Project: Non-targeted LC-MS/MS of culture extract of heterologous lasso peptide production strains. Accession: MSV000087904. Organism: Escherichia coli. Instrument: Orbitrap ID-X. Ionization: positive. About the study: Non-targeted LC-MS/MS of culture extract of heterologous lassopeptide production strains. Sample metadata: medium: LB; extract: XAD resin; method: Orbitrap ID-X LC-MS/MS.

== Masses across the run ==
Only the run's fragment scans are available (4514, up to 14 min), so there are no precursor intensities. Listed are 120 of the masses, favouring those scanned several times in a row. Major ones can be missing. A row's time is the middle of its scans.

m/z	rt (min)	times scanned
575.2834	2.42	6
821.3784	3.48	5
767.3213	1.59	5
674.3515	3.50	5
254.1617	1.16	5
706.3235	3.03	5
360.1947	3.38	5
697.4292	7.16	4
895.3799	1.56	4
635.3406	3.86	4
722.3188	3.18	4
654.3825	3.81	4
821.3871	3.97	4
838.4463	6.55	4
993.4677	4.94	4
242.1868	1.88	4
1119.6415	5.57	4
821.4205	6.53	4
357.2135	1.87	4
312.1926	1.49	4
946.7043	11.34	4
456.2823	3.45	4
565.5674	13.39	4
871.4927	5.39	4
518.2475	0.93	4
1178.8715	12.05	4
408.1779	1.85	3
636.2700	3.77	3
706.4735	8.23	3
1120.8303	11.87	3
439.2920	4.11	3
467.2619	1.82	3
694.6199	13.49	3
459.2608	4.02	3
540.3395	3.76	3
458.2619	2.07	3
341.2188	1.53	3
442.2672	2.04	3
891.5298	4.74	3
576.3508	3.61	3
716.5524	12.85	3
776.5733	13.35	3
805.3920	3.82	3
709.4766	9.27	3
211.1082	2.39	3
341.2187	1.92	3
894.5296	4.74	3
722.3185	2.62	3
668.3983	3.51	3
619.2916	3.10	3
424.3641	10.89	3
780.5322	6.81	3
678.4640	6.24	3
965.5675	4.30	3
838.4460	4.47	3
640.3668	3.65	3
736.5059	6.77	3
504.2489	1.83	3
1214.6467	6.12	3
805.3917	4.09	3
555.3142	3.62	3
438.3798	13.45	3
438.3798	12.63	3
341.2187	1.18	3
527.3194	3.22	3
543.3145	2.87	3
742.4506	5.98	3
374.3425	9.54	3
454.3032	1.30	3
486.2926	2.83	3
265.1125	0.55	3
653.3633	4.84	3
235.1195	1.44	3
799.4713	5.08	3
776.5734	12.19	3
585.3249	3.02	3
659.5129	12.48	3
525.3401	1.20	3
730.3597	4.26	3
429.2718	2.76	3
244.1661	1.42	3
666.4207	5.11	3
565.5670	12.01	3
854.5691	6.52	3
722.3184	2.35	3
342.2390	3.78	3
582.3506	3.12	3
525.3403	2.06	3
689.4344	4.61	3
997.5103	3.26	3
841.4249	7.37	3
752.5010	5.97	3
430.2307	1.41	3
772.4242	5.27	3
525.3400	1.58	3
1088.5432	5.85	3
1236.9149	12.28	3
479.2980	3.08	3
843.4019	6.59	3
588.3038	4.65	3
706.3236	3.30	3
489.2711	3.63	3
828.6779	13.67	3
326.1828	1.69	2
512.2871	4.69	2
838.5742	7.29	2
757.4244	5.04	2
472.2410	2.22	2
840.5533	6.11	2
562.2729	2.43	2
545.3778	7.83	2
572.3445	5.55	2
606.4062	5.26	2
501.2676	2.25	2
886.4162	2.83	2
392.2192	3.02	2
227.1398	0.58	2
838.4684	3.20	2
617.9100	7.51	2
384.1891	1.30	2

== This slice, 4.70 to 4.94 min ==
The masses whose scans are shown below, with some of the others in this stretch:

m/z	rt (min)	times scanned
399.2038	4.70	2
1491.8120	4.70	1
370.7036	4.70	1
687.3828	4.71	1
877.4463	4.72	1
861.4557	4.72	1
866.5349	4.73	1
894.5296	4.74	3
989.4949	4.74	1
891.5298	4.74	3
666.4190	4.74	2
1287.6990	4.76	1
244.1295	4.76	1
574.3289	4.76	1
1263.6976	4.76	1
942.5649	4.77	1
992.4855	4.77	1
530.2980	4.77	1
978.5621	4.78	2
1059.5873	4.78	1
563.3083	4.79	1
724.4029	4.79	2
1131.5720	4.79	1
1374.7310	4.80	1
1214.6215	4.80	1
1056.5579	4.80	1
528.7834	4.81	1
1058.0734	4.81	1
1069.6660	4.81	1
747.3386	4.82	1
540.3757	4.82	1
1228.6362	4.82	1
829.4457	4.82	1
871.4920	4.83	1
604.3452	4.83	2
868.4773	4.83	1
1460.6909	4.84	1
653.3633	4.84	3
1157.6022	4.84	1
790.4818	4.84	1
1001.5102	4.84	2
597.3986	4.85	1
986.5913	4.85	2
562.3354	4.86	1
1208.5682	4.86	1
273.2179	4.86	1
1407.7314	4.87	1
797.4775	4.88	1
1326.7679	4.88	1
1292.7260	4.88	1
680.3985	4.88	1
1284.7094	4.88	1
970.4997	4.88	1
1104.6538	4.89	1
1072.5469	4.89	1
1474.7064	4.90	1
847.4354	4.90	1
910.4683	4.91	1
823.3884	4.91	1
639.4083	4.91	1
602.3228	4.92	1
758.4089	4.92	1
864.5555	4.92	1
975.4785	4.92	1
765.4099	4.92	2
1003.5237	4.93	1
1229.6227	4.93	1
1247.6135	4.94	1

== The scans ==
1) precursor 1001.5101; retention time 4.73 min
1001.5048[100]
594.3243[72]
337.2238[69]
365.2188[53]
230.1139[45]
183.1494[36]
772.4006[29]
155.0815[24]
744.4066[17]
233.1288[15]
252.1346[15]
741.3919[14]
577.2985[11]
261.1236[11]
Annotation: [M+H]+ of C50H68N10O12; a weak lead is CCC(C)C(NC(=O)C1CCCN1C(=O)CNC(=O)C1CCCN1C(=O)C(Cc1ccccc1)NC(=O)C1CCCN1C(=O)C(N)Cc1ccc(O)cc1)C(=O)N1CCCC1C(=O)NC(CC(N)=O)C(=O)O or something close to it. Class: Carboxylic acids and derivatives.
Annotated peaks:
  m/z 155.0815 C7H11N2O2+
  m/z 183.1494 C10H19N2O+
  m/z 230.1139 C9H16N3O4+
  m/z 233.1288 C13H17N2O2+
  m/z 252.1346 C12H18N3O3+
  m/z 261.1236 C14H17N2O3+
  m/z 1001.5048 C50H69N10O12+ (precursor)
Candidates for C50H68N10O12 [M+H]+, with the chance of each:
  0.38 CCC(C)C(NC(=O)C1CCCN1C(=O)CNC(=O)C1CCCN1C(=O)C(Cc1ccccc1)NC(=O)C1CCCN1C(=O)C(N)Cc1ccc(O)cc1)C(=O)N1CCCC1C(=O)NC(CC(N)=O)C(=O)O
  0.62 none of these

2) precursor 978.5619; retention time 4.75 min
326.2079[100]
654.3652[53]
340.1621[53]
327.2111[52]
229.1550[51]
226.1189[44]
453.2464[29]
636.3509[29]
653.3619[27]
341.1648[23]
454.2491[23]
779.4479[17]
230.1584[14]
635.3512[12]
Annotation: Likely formula C45H75N11O13 ([M+H]+, ion C45H76N11O13+). A better scan would help confirm this.
Annotated peaks:
  m/z 226.1189 C10H16N3O3+
  m/z 229.1550 C11H21N2O3+

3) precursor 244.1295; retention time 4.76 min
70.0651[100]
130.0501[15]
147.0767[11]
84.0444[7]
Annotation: [M+H]+ of C10H17N3O4; probably Pro-Gln, NC(=O)CCC(NC(=O)C1CCCN1)C(=O)O or a near isomer. Class: Carboxylic acids and derivatives.
Annotated peaks:
  m/z 70.0651 C4H8N+
  m/z 84.0444 C4H6NO+
  m/z 130.0501 C5H8NO3+
  m/z 147.0767 C5H11N2O3+ (C5H7NO lost)
Candidates for C10H17N3O4 [M+H]+, with the chance of each:
  0.41 Pro-Gln, NC(=O)CCC(NC(=O)C1CCCN1)C(=O)O
  0.59 none of these

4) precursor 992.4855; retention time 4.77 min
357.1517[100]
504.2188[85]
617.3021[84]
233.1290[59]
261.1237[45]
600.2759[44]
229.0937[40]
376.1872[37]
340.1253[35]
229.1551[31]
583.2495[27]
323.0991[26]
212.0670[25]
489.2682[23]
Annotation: Likely formula C47H65N11O13 ([M+H]+, ion C47H66N11O13+).
Annotated peaks:
  m/z 212.0670 C8H10N3O4+
  m/z 229.1551 C11H21N2O3+
  m/z 233.1290 C13H17N2O2+
  m/z 261.1237 C14H17N2O3+

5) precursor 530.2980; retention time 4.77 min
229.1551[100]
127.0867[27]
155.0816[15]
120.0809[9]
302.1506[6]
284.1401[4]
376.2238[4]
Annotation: Likely formula C27H39N5O6 ([M+H]+, ion C27H40N5O6+). Class: Polypeptides.
Annotated peaks:
  m/z 120.0809 C8H10N+
  m/z 127.0867 C6H11N2O+
  m/z 155.0816 C7H11N2O2+
  m/z 229.1551 C11H21N2O3+
  m/z 284.1401 C16H18N3O2+
  m/z 302.1506 C16H20N3O3+
  m/z 376.2238 C20H30N3O4+
Candidates for C27H39N5O6 [M+H]+, with the chance of each:
  0.49 CCC(C)C(NC(=O)C1CCCN1C(=O)C(Cc1ccccc1)NC(=O)C1CCCN1C(=O)CN)C(=O)O
  0.21 CC(C)CC(NC(=O)C1CCCN1C(=O)C(Cc1ccccc1)NC(=O)C1CCCN1C(=O)CN)C(=O)O
  0.30 none of these

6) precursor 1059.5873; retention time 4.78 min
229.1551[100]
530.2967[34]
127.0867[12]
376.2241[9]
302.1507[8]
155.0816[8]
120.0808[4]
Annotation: Appears at about the same time as scan 5, and together they fit one molecule, C27H39N5O6, as [M+H]+ there and [2M+H]+ here. The ion is then C54H79N10O12+.
Annotated peaks:
  m/z 120.0808 C8H10N+
  m/z 127.0867 C6H11N2O+
  m/z 155.0816 C7H11N2O2+
  m/z 229.1551 C11H21N2O3+
  m/z 302.1507 C16H20N3O3+

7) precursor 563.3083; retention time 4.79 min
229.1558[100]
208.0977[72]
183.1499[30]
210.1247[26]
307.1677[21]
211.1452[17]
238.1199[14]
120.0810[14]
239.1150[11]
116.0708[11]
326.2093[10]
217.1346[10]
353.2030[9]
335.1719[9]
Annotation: Likely formula C28H42N4O8 ([M+H]+, ion C28H43N4O8+).
Annotated peaks:
  m/z 116.0708 C5H10NO2+
  m/z 120.0810 C8H10N+
  m/z 183.1499 C10H19N2O+
  m/z 208.0977 C11H14NO3+
  m/z 210.1247 C10H16N3O2+
  m/z 211.1452 C11H19N2O2+
  m/z 217.1346 C13H17N2O+
  m/z 229.1558 C11H21N2O3+
  m/z 238.1199 C13H18O4+•
  m/z 307.1677 C19H21N3O+•
  m/z 335.1719 C16H23N4O4+

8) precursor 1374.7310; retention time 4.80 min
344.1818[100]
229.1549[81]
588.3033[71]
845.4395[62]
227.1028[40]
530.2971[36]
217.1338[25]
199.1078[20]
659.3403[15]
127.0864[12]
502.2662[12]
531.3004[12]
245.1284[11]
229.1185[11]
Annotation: Best ion formula, uncertain: C71H100N13O13S+.
Annotated peaks:
  m/z 127.0864 C6H11N2O+
  m/z 217.1338 C13H17N2O+
  m/z 229.1549 C11H21N2O3+

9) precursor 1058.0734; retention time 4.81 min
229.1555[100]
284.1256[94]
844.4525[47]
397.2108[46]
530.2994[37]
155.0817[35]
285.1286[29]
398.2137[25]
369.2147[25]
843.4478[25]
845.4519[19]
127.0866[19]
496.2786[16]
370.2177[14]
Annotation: Low-mass fragments fit 155.0817 C7H11N2O2+, 127.0866 C6H11N2O+. Formula: undetermined. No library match.

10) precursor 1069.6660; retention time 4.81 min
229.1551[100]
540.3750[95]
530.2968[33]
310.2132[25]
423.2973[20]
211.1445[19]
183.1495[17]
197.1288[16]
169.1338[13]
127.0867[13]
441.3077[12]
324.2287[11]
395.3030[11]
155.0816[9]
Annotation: Low-mass fragments fit 169.1338 C9H17N2O+, 155.0816 C7H11N2O2+, 127.0867 C6H11N2O+. Formula: undetermined. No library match.

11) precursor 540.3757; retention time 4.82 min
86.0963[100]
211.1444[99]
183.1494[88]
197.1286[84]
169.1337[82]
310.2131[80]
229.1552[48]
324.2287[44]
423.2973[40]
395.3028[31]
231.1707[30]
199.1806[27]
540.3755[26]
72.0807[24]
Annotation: Likely formula C27H49N5O6 ([M+H]+, ion C27H50N5O6+). Class: Polypeptides.
Annotated peaks:
  m/z 72.0807 C4H10N+
  m/z 86.0963 C5H12N+
  m/z 169.1337 C9H17N2O+
  m/z 183.1494 C10H19N2O+
  m/z 197.1286 C10H17N2O2+
  m/z 199.1806 C11H23N2O+
  m/z 211.1444 C11H19N2O2+
  m/z 229.1552 C11H21N2O3+
  m/z 231.1707 C11H23N2O3+
  m/z 310.2131 C16H28N3O3+
  m/z 324.2287 C17H30N3O3+
  m/z 395.3028 C21H39N4O3+
  m/z 423.2973 C22H39N4O4+
  m/z 540.3755 C27H50N5O6+ (precursor)

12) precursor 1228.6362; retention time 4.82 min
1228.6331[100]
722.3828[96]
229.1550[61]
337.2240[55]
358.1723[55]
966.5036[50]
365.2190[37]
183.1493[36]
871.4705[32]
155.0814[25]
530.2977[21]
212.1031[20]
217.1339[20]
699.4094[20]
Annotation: Best ion formula, uncertain: C60H86N13O15+. Another ion of the same compound would help confirm this.
Annotated peaks:
  m/z 155.0814 C7H11N2O2+
  m/z 183.1493 C10H19N2O+
  m/z 212.1031 C9H14N3O3+
  m/z 217.1339 C13H17N2O+
  m/z 229.1550 C11H21N2O3+
  m/z 337.2240 C17H29N4O3+
  m/z 1228.6331 C60H86N13O15+ (precursor)

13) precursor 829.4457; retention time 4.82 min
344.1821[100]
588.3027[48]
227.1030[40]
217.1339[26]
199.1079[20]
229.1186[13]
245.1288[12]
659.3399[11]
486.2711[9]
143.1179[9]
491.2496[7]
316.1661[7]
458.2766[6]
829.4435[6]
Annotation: Likely formula C40H60N8O11 ([M+H]+, ion C40H61N8O11+). Class: Polypeptides.
Annotated peaks:
  m/z 143.1179 C7H15N2O+
  m/z 199.1079 C9H15N2O3+
  m/z 217.1339 C13H17N2O+
  m/z 227.1030 C10H15N2O4+
  m/z 229.1186 C10H17N2O4+
  m/z 245.1288 C14H17N2O2+
  m/z 316.1661 C17H22N3O3+
  m/z 588.3027 C29H42N5O8+
  m/z 659.3399 C32H47N6O9+
  m/z 829.4435 C40H61N8O11+ (precursor)

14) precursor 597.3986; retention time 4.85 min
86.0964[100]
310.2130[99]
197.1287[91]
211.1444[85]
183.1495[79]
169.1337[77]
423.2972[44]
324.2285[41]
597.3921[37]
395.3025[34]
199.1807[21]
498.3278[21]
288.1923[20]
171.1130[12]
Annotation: Likely formula C29H52N6O7 ([M+H]+, ion C29H53N6O7+). Class: Polypeptides.
Annotated peaks:
  m/z 86.0964 C5H12N+
  m/z 169.1337 C9H17N2O+
  m/z 171.1130 C8H15N2O2+
  m/z 183.1495 C10H19N2O+
  m/z 197.1287 C10H17N2O2+
  m/z 199.1807 C11H23N2O+
  m/z 211.1444 C11H19N2O2+
  m/z 288.1923 C13H26N3O4+
  m/z 310.2130 C16H28N3O3+
  m/z 324.2285 C17H30N3O3+
  m/z 395.3025 C21H39N4O3+
  m/z 423.2972 C22H39N4O4+
  m/z 498.3278 C24H44N5O6+ (C5H9NO lost)
  m/z 597.3921 C29H53N6O7+ (precursor)

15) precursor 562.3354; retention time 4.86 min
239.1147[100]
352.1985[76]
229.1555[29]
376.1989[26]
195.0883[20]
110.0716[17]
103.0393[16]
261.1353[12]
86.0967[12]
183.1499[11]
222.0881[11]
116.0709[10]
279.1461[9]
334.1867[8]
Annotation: Low-mass fragments fit 116.0709 C5H10NO2+, 103.0393 C4H7O3+, 86.0967 C5H12N+. Formula: undetermined. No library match.

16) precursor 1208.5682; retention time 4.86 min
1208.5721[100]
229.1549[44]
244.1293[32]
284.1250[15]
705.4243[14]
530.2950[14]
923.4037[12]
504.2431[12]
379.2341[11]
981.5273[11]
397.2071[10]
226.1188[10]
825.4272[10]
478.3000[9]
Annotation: Formula: undetermined. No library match.

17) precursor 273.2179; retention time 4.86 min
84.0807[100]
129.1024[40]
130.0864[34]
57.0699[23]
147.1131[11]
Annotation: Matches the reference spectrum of Lys-C8:0. Formula C14H28N2O3, ion [M+H]+, structure C(CCCCN)(NC(=O)CCCCCCC)C(=O)O.
Annotated peaks:
  m/z 57.0699 C4H9+
  m/z 84.0807 C5H10N+
  m/z 129.1024 C6H13N2O+
  m/z 130.0864 C6H12NO2+
  m/z 147.1131 C6H15N2O2+

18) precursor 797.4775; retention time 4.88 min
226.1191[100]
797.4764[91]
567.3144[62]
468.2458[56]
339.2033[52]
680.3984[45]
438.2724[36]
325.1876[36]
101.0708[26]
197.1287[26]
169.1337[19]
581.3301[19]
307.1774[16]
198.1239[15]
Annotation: Likely formula C37H64N8O11 ([M+H]+, ion C37H65N8O11+).
Annotated peaks:
  m/z 101.0708 C4H9N2O+
  m/z 169.1337 C9H17N2O+
  m/z 197.1287 C10H17N2O2+
  m/z 198.1239 C9H16N3O2+
  m/z 226.1191 C10H16N3O3+
  m/z 307.1774 C15H23N4O3+
  m/z 438.2724 C21H36N5O5+
  m/z 797.4764 C37H65N8O11+ (precursor)

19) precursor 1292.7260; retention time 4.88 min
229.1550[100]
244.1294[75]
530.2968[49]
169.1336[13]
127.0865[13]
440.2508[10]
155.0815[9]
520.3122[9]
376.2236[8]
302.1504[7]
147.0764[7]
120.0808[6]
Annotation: Low-mass fragments fit 169.1336 C9H17N2O+, 155.0815 C7H11N2O2+, 147.0764 C5H11N2O3+, 127.0865 C6H11N2O+, 120.0808 C8H10N+. Formula: undetermined. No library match.

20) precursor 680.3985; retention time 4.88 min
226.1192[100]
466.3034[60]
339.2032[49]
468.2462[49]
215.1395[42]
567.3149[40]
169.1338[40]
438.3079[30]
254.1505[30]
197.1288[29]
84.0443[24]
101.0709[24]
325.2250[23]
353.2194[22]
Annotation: Likely formula C32H53N7O9 ([M+H]+, ion C32H54N7O9+). Class: Carboxylic acids and derivatives.
Annotated peaks:
  m/z 84.0443 C4H6NO+
  m/z 101.0709 C4H9N2O+
  m/z 169.1338 C9H17N2O+
  m/z 197.1288 C10H17N2O2+
  m/z 215.1395 C10H19N2O3+
  m/z 226.1192 C10H16N3O3+
  m/z 254.1505 C12H20N3O3+
  m/z 353.2194 C17H29N4O4+
  m/z 468.2462 C21H34N5O7+
  m/z 567.3149 C26H43N6O8+

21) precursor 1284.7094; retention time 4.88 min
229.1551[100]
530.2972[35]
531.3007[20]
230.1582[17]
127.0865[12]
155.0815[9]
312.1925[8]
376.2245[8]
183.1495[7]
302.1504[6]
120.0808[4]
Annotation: Low-mass fragments fit 155.0815 C7H11N2O2+, 127.0865 C6H11N2O+. Formula: undetermined. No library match.

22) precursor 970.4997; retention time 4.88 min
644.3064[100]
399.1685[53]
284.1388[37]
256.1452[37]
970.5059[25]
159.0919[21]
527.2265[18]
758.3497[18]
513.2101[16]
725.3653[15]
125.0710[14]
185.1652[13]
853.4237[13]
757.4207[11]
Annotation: Likely formula C45H67N11O13 ([M+H]+, ion C45H68N11O13+).
Annotated peaks:
  m/z 125.0710 C6H9N2O+
  m/z 159.0919 C10H11N2+
  m/z 185.1652 C10H21N2O+
  m/z 256.1452 C15H18N3O+
  m/z 284.1388 C16H18N3O2+
  m/z 970.5059 C45H68N11O13+ (precursor)

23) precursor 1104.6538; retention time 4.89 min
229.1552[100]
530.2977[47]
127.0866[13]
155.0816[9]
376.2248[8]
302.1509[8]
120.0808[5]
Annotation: Low-mass fragments fit 155.0816 C7H11N2O2+, 127.0866 C6H11N2O+. Formula: undetermined. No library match.

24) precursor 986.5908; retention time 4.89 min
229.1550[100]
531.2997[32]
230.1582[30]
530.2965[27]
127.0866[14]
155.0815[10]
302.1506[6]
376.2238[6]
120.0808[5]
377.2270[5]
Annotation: Low-mass fragments fit 155.0815 C7H11N2O2+, 127.0866 C6H11N2O+, 120.0808 C8H10N+. Formula: undetermined. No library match.

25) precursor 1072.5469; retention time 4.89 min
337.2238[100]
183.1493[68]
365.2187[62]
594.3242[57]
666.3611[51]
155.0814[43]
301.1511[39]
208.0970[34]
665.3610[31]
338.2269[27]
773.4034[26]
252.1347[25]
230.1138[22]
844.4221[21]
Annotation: Best ion formula, uncertain: C53H74N11O13+.
Annotated peaks:
  m/z 155.0814 C7H11N2O2+
  m/z 183.1493 C10H19N2O+
  m/z 208.0970 C11H14NO3+
  m/z 230.1138 C9H16N3O4+
  m/z 252.1347 C12H18N3O3+

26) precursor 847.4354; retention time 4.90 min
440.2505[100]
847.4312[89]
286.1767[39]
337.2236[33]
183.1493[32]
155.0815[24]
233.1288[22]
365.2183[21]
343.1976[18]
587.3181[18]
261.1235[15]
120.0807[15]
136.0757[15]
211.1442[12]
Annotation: Likely formula C43H58N8O10 ([M+H]+, ion C43H59N8O10+). Class: Polypeptides.
Annotated peaks:
  m/z 120.0807 C8H10N+
  m/z 136.0757 C8H10NO+
  m/z 155.0815 C7H11N2O2+
  m/z 183.1493 C10H19N2O+
  m/z 211.1442 C11H19N2O2+
  m/z 233.1288 C13H17N2O2+
  m/z 261.1235 C14H17N2O3+
  m/z 847.4312 C43H59N8O10+ (precursor)

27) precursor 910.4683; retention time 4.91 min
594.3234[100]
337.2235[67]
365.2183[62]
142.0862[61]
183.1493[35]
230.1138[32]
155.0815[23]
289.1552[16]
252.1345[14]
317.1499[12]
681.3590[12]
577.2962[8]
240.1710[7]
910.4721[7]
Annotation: Low-mass fragments fit 155.0815 C7H11N2O2+, 142.0862 C7H12NO2+. Formula: undetermined. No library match.

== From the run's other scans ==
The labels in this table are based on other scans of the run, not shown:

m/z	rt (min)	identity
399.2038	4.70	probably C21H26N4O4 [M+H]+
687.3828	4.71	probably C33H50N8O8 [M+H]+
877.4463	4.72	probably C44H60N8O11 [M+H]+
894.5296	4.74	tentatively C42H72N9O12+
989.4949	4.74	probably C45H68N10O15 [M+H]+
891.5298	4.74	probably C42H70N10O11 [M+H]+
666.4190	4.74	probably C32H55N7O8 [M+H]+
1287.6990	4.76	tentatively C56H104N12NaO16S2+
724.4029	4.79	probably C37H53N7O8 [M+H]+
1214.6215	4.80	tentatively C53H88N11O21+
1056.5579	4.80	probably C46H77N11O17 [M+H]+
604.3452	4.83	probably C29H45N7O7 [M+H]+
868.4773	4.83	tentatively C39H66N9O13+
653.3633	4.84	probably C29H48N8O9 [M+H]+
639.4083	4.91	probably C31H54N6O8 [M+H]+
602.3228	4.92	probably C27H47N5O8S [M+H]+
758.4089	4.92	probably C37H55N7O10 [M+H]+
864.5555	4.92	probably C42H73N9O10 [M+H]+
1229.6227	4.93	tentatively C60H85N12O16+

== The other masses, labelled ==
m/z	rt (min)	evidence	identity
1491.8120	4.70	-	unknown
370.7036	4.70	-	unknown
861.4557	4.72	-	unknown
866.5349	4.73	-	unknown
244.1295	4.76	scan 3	likely Pro-Gln or an isomer, C10H17N3O4 [M+H]+
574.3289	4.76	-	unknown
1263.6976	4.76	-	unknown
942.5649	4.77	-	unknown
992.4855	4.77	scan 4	probably C47H65N11O13 [M+H]+
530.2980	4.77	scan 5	probably C27H39N5O6 [M+H]+
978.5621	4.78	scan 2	probably C45H75N11O13 [M+H]+
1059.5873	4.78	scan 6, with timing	probably [2M+H]+ of the molecule that gives 530.2980 (C27H39N5O6)
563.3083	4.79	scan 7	probably C28H42N4O8 [M+H]+
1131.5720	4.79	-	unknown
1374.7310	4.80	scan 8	tentatively C71H100N13O13S+
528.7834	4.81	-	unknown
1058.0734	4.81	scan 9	unknown
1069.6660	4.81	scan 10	unknown
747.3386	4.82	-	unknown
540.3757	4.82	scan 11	probably C27H49N5O6 [M+H]+
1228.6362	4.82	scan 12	tentatively C60H86N13O15+
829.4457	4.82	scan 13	probably C40H60N8O11 [M+H]+
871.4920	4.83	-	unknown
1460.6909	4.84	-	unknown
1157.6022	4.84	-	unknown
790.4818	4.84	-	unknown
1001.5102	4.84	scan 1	tentatively CCC(C)C(NC(=O)C1CCCN1C(=O)CNC(=O)C1CCCN1C(=O)C(Cc1ccccc1)NC(=O)C1CCCN1C(=O)C(N)Cc1ccc(O)cc1)C(=O)N1CCCC1C(=O)NC(CC(N)=O)C(=O)O or an isomer, C50H68N10O12 [M+H]+
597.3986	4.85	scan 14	probably C29H52N6O7 [M+H]+
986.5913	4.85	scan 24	unknown
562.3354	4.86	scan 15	unknown
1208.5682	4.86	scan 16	unknown
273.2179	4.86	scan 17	putatively Lys-C8:0, C14H28N2O3 [M+H]+
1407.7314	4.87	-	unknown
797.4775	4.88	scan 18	probably C37H64N8O11 [M+H]+
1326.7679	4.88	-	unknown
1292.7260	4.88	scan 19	unknown
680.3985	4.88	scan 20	probably C32H53N7O9 [M+H]+
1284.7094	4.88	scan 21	unknown
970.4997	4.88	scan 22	probably C45H67N11O13 [M+H]+
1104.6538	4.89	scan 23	unknown
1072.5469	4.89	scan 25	tentatively C53H74N11O13+
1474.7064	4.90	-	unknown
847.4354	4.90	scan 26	probably C43H58N8O10 [M+H]+
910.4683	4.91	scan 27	unknown
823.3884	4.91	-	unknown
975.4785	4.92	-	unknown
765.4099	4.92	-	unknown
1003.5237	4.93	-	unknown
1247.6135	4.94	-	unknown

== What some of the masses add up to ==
- At 4.77 min, 2 masses probably come from one molecule, C27H39N5O6: 530.2980 [M+H]+ and 1059.5873 [2M+H]+.